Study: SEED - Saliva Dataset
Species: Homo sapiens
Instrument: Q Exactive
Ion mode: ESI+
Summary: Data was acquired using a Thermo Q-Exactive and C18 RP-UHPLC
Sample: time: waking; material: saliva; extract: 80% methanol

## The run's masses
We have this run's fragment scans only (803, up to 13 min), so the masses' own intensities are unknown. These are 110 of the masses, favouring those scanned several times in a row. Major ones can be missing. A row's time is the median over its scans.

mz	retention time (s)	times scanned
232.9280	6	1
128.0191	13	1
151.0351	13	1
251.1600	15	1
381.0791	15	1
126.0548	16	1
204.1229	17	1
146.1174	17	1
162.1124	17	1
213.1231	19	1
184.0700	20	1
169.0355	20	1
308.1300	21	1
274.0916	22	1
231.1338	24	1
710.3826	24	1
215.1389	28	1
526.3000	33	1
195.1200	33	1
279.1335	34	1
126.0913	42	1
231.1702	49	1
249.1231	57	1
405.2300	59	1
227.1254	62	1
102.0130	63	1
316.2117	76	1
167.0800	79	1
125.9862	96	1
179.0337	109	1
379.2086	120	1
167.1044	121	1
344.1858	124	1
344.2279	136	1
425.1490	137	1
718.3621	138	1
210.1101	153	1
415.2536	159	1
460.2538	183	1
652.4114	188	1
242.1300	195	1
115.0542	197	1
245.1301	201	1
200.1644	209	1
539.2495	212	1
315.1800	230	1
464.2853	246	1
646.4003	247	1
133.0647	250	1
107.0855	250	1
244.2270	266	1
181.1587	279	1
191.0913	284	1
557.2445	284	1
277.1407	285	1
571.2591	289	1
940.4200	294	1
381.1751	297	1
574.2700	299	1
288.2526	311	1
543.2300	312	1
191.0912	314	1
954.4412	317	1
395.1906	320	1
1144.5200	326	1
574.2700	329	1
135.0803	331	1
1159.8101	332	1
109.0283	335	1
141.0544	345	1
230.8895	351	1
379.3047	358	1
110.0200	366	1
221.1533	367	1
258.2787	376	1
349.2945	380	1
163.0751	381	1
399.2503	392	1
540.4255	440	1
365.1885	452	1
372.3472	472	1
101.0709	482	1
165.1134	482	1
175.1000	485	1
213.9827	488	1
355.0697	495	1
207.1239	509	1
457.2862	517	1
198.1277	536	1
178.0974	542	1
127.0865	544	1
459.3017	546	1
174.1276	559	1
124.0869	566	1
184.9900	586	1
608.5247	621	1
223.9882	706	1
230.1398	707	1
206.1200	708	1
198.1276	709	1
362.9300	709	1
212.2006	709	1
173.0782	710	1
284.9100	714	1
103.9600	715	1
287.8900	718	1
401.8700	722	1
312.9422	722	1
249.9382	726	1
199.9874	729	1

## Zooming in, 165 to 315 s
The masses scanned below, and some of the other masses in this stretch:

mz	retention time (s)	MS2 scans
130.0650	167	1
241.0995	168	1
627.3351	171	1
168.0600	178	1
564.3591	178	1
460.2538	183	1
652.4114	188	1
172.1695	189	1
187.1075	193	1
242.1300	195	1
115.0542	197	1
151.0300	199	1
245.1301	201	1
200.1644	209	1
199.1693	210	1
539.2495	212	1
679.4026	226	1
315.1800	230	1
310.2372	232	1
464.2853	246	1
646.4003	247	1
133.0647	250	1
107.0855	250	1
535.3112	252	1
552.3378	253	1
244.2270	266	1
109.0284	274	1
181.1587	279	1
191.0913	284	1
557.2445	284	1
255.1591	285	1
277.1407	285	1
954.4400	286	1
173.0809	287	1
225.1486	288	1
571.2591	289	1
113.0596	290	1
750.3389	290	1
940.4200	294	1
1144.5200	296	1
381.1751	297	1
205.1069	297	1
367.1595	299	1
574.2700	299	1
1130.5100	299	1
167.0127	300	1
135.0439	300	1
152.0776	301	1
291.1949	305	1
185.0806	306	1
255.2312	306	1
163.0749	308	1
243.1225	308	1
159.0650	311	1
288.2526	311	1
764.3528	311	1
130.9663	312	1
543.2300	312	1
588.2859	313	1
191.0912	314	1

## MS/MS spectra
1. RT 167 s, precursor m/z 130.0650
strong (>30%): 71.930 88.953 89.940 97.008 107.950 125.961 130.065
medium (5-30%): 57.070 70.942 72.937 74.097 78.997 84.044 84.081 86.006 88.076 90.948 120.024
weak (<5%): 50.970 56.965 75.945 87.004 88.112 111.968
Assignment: Ion formula probably C9H8N+. Much of the strong signal is not assigned to this ion.

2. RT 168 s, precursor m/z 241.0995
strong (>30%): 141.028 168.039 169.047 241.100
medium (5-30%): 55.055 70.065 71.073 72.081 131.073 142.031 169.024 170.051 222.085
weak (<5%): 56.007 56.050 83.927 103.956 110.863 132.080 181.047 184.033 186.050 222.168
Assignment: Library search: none. Formula: undetermined. Fragments with one fitting formula: 72.081 C4H10N+, 70.065 C4H8N+, 55.055 C4H7+.

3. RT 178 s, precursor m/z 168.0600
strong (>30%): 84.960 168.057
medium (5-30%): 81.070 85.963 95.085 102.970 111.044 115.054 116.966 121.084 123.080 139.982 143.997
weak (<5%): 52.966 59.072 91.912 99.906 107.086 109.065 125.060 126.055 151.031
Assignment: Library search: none. Formula: undetermined. Fragments with one fitting formula: 123.080 C8H11O+, 109.065 C7H9O+, 107.086 C8H11+, 95.085 C7H11+, 81.070 C6H9+.

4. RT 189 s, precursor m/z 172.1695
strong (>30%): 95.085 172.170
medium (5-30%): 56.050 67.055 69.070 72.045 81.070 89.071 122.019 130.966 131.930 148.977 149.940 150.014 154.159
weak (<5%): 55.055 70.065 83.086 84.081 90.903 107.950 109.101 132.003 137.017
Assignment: Ion C10H22NO+, likely [M+H]+ of C10H21NO; structure open. Confidence 0.84.
Peaks:
55.055 C4H7+ (C6H15NO lost)
56.050 C3H6N+ (C7H16O lost)
67.055 C5H7+
69.070 C5H9+ (C5H13NO lost)
70.065 C4H8N+ (C6H14O lost)
72.045 C3H6NO+ (C7H16 lost)
81.070 C6H9+
83.086 C6H11+ (C4H11NO lost)
84.081 C5H10N+ (C5H12O lost)
95.085 C7H11+
109.101 C8H13+
154.159 C10H20N+ (H2O lost)
172.170 C10H22NO+ precursor

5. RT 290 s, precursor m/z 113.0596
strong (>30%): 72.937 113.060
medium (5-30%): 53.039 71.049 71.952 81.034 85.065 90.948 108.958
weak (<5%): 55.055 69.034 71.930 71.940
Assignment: Ion C6H9O2+, likely [M+H]+ of C6H8O2; structure open.

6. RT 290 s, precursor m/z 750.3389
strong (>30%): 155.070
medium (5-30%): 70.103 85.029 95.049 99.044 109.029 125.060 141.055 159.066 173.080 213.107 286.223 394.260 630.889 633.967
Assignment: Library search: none. Formula: undetermined. Fragments with one fitting formula: 155.070 C8H11O3+, 141.055 C7H9O3+, 125.060 C7H9O2+, 109.029 C6H5O2+, 99.044 C5H7O2+, 95.049 C6H7O+, 85.029 C4H5O2+.

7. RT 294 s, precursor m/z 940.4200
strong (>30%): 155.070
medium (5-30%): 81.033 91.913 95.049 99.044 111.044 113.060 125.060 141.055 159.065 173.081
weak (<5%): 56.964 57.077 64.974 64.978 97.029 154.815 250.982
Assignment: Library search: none. Formula: undetermined. Fragments with one fitting formula: 159.065 C7H11O4+, 155.070 C8H11O3+, 141.055 C7H9O3+, 125.060 C7H9O2+, 113.060 C6H9O2+, 111.044 C6H7O2+, 99.044 C5H7O2+, 95.049 C6H7O+, 81.033 C5H5O+.

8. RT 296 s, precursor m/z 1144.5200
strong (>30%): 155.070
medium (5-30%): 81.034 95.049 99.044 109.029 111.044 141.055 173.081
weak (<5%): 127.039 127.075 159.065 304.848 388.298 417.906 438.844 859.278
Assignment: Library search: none. Formula: undetermined. Fragments with one fitting formula: 155.070 C8H11O3+, 141.055 C7H9O3+, 111.044 C6H7O2+, 109.029 C6H5O2+, 99.044 C5H7O2+, 95.049 C6H7O+, 81.034 C5H5O+.

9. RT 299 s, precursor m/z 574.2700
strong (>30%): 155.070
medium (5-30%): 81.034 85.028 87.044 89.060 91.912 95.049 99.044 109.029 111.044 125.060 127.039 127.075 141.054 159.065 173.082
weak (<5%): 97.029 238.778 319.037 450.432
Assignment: Ion C23H44NO15+, likely [M+NH4]+ of C23H40O15; structure open. Confidence 0.80.
Peaks:
81.034 C5H5O+
85.028 C4H5O2+
87.044 C4H7O2+
89.060 C4H9O2+
95.049 C6H7O+
97.029 C5H5O2+
99.044 C5H7O2+
109.029 C6H5O2+
111.044 C6H7O2+
125.060 C7H9O2+
127.039 C6H7O3+
127.075 C7H11O2+
141.054 C7H9O3+
155.070 C8H11O3+
159.065 C7H11O4+

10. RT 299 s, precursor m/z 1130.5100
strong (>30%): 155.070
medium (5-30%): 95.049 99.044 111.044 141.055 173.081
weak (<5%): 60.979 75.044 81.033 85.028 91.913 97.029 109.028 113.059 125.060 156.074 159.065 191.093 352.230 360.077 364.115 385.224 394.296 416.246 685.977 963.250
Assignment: Comes out with scan 9, and the two masses fit one molecule, C23H40O15, as [M+NH4]+ there and [2M+NH4]+ here. So this ion is probably C46H84NO30+.
Peaks:
95.049 C6H7O+
99.044 C5H7O2+
111.044 C6H7O2+
141.055 C7H9O3+
155.070 C8H11O3+
159.065 C7H11O4+
173.081 C8H13O4+

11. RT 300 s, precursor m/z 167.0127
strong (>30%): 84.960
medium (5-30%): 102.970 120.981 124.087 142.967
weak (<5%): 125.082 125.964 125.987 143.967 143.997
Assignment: Probably not a sample metabolite as such: calcium adduct ion, CaC5H7N2O2+. Confidence 0.86.

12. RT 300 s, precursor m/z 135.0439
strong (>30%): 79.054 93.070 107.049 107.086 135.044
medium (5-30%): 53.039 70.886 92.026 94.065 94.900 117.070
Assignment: The ion is C8H7O2+. Confidence 1.00.
Peaks:
53.039 C4H5+ (C4H2O2 lost)
79.054 C6H7+ (C2O2 lost)
107.049 C7H7O+ (CO lost)
135.044 C8H7O2+ precursor

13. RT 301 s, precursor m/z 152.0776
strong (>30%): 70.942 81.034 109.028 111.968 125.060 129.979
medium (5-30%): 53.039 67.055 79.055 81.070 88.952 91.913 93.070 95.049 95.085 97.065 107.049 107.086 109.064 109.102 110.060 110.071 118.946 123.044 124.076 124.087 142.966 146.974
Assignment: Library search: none. Formula: undetermined.

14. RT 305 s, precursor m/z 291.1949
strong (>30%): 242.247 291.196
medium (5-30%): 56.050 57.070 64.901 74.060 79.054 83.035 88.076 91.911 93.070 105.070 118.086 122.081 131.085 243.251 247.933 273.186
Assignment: The ion is C18H27O3+. This scan alone may not settle the call.

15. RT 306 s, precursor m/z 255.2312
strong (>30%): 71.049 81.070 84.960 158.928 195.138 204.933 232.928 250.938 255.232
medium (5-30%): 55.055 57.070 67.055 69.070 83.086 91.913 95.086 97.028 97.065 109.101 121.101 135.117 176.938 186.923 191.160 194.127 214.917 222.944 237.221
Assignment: The ion is C16H31O2+. Much of the strong signal is not assigned to this ion.

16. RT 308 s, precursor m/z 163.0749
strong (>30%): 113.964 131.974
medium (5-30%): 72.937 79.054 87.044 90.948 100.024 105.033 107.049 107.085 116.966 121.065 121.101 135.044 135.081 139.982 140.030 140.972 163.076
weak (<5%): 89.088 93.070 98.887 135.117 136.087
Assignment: Ion formula probably C10H11O2+. Much of the strong signal is not assigned to this ion.

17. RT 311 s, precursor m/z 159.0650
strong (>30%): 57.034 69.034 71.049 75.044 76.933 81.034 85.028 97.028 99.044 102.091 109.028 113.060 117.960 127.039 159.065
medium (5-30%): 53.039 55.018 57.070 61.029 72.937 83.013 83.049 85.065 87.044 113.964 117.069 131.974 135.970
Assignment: Ion C7H11O4+, likely [M+H]+ of C7H10O4; structure open. Confidence 0.75.
Peaks:
53.039 C4H5+ (C3H6O4 lost)
55.018 C3H3O+ (C4H8O3 lost)
57.034 C3H5O+ (C4H6O3 lost)
57.070 C4H9+ (C3H2O4 lost)
61.029 C2H5O2+ (C5H6O2 lost)
69.034 C4H5O+ (C3H6O3 lost)
71.049 C4H7O+ (C3H4O3 lost)
75.044 C3H7O2+ (C4H4O2 lost)
81.034 C5H5O+ (C2H6O3 lost)
83.013 C4H3O2+ (C3H8O2 lost)
83.049 C5H7O+ (C2H4O3 lost)
85.028 C4H5O2+ (C3H6O2 lost)
85.065 C5H9O+ (C2H2O3 lost)
87.044 C4H7O2+ (C3H4O2 lost)
97.028 C5H5O2+ (C2H6O2 lost)
99.044 C5H7O2+ (C2H4O2 lost)
109.028 C6H5O2+
113.060 C6H9O2+ (CH2O2 lost)
127.039 C6H7O3+ (CH4O lost)
159.065 C7H11O4+ precursor

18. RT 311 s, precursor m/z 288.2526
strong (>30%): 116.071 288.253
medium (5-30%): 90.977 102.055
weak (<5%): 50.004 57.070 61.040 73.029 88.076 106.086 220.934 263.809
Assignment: [M+H]+ of C16H33NO3; probably 2-(dodecylamino)-3-hydroxybutanoic acid, CCCCCCCCCCCCNC(C(=O)O)C(C)O or a near isomer. Confidence 0.79.
Peaks:
57.070 C4H9+
73.029 C3H5O2+
88.076 C4H10NO+
102.055 C4H8NO2+ (C12H26O lost)
106.086 C4H12NO2+ (C12H22O lost)
116.071 C5H10NO2+ (C11H24O lost)
288.253 C16H34NO3+ precursor
Possible structures for C16H33NO3 [M+H]+ (probability):
2-(dodecylamino)-3-hydroxybutanoic acid, CCCCCCCCCCCCNC(C(=O)O)C(C)O: 0.35
3-[2-hydroxydodecyl(methyl)amino]propanoic acid, CCCCCCCCCCC(O)CN(C)CCC(=O)O: 0.06
not listed: 0.59

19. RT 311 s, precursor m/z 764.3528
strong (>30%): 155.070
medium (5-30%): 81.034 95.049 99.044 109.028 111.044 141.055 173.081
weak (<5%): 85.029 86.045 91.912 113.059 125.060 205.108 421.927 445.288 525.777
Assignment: Ion C31H58NO20+, likely [M+NH4]+ of C31H54O20; structure open. Confidence 0.84.
Peaks:
81.034 C5H5O+
85.029 C4H5O2+
95.049 C6H7O+
99.044 C5H7O2+
109.028 C6H5O2+
111.044 C6H7O2+
125.060 C7H9O2+
141.055 C7H9O3+
155.070 C8H11O3+
173.081 C8H13O4+

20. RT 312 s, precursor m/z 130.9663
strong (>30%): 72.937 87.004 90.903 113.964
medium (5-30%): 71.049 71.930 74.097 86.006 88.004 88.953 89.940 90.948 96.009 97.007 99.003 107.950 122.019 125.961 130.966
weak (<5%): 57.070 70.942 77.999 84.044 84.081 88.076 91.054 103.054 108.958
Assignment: Probably not a sample metabolite as such: iron adduct ion, FeC2H5NO2+. Confidence 0.97.

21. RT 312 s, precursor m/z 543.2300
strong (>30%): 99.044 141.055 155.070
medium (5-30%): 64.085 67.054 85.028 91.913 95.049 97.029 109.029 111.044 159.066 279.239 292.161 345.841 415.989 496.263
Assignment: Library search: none. Formula: undetermined. Fragments with one fitting formula: 155.070 C8H11O3+, 141.055 C7H9O3+, 111.044 C6H7O2+, 109.029 C6H5O2+, 99.044 C5H7O2+, 97.029 C5H5O2+, 95.049 C6H7O+, 85.028 C4H5O2+, 67.054 C5H7+.

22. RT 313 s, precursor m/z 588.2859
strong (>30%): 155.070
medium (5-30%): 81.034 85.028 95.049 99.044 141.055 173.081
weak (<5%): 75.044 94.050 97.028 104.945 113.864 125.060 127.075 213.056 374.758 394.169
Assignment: Ion formula probably C24H46NO15+. Confidence 0.67.
Peaks:
75.044 C3H7O2+
81.034 C5H5O+
85.028 C4H5O2+
95.049 C6H7O+
99.044 C5H7O2+
141.055 C7H9O3+
155.070 C8H11O3+
173.081 C8H13O4+

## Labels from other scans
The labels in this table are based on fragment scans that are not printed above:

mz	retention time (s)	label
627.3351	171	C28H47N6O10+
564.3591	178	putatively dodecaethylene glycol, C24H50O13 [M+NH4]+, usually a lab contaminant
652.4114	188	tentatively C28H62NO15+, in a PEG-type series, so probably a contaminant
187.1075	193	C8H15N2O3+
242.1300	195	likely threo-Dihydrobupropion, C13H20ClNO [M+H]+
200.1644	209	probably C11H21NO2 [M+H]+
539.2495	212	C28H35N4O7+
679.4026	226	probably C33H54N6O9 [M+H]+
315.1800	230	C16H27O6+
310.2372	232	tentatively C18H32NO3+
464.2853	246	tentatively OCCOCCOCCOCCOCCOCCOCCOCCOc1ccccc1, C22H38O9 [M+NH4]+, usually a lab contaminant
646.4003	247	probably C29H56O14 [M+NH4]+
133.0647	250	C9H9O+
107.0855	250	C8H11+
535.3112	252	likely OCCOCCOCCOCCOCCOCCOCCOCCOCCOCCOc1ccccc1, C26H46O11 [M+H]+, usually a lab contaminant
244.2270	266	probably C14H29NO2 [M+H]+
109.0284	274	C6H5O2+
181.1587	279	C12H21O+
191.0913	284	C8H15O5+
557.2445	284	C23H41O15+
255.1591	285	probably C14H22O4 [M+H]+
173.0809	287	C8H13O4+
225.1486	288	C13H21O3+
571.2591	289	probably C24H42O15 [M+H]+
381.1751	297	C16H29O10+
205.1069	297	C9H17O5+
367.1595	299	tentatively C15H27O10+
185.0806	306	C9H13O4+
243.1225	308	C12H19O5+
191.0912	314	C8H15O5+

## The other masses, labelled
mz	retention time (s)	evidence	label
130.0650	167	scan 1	tentatively C9H8N+ (the spectrum may be mixed)
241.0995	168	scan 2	unlabelled
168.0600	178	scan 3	unlabelled
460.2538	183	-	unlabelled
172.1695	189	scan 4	probably C10H21NO [M+H]+
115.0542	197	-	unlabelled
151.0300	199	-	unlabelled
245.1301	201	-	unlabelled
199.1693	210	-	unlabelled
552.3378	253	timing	probably [M+NH4]+ of the molecule that gives 535.3112 (likely OCCOCCOCCOCCOCCOCCOCCOCCOCCOCCOc1ccccc1), usually a lab contaminant
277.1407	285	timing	probably [M+Na]+ of the molecule that gives 255.1591 (C14H22O4)
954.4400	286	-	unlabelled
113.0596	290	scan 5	probably C6H8O2 [M+H]+
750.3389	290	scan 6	unlabelled
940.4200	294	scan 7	unlabelled
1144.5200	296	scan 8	unlabelled
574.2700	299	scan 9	probably C23H40O15 [M+NH4]+
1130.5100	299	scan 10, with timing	probably [2M+NH4]+ of the molecule that gives 574.2700 (C23H40O15)
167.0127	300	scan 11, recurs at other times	probably a calcium adduct ion (perhaps background, or a peak's tail)
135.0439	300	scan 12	C8H7O2+
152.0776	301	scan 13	unlabelled
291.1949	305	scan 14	probably C18H27O3+
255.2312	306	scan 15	probably C16H31O2+ (the spectrum may be mixed)
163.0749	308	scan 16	tentatively C10H11O2+ (the spectrum may be mixed)
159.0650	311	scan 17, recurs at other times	probably C7H10O4 [M+H]+ (perhaps background, or a peak's tail)
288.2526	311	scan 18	likely 2-(dodecylamino)-3-hydroxybutanoic acid or an isomer, C16H33NO3 [M+H]+
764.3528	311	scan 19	probably C31H54O20 [M+NH4]+
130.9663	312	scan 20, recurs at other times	probably an iron adduct ion (perhaps background, or a peak's tail)
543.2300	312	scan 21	unlabelled
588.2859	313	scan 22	tentatively C24H46NO15+

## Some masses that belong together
- At 252 s, 2 masses probably come from one molecule, likely OCCOCCOCCOCCOCCOCCOCCOCCOCCOCCOc1ccccc1 (C26H46O11), usually a lab contaminant: 535.3112 [M+H]+ and 552.3378 [M+NH4]+.
- At 285 s, 2 masses probably come from one molecule, C14H22O4: 255.1591 [M+H]+ and 277.1407 [M+Na]+.
- At 299 s, 2 masses probably come from one molecule, C23H40O15: 574.2700 [M+NH4]+ and 1130.5100 [2M+NH4]+.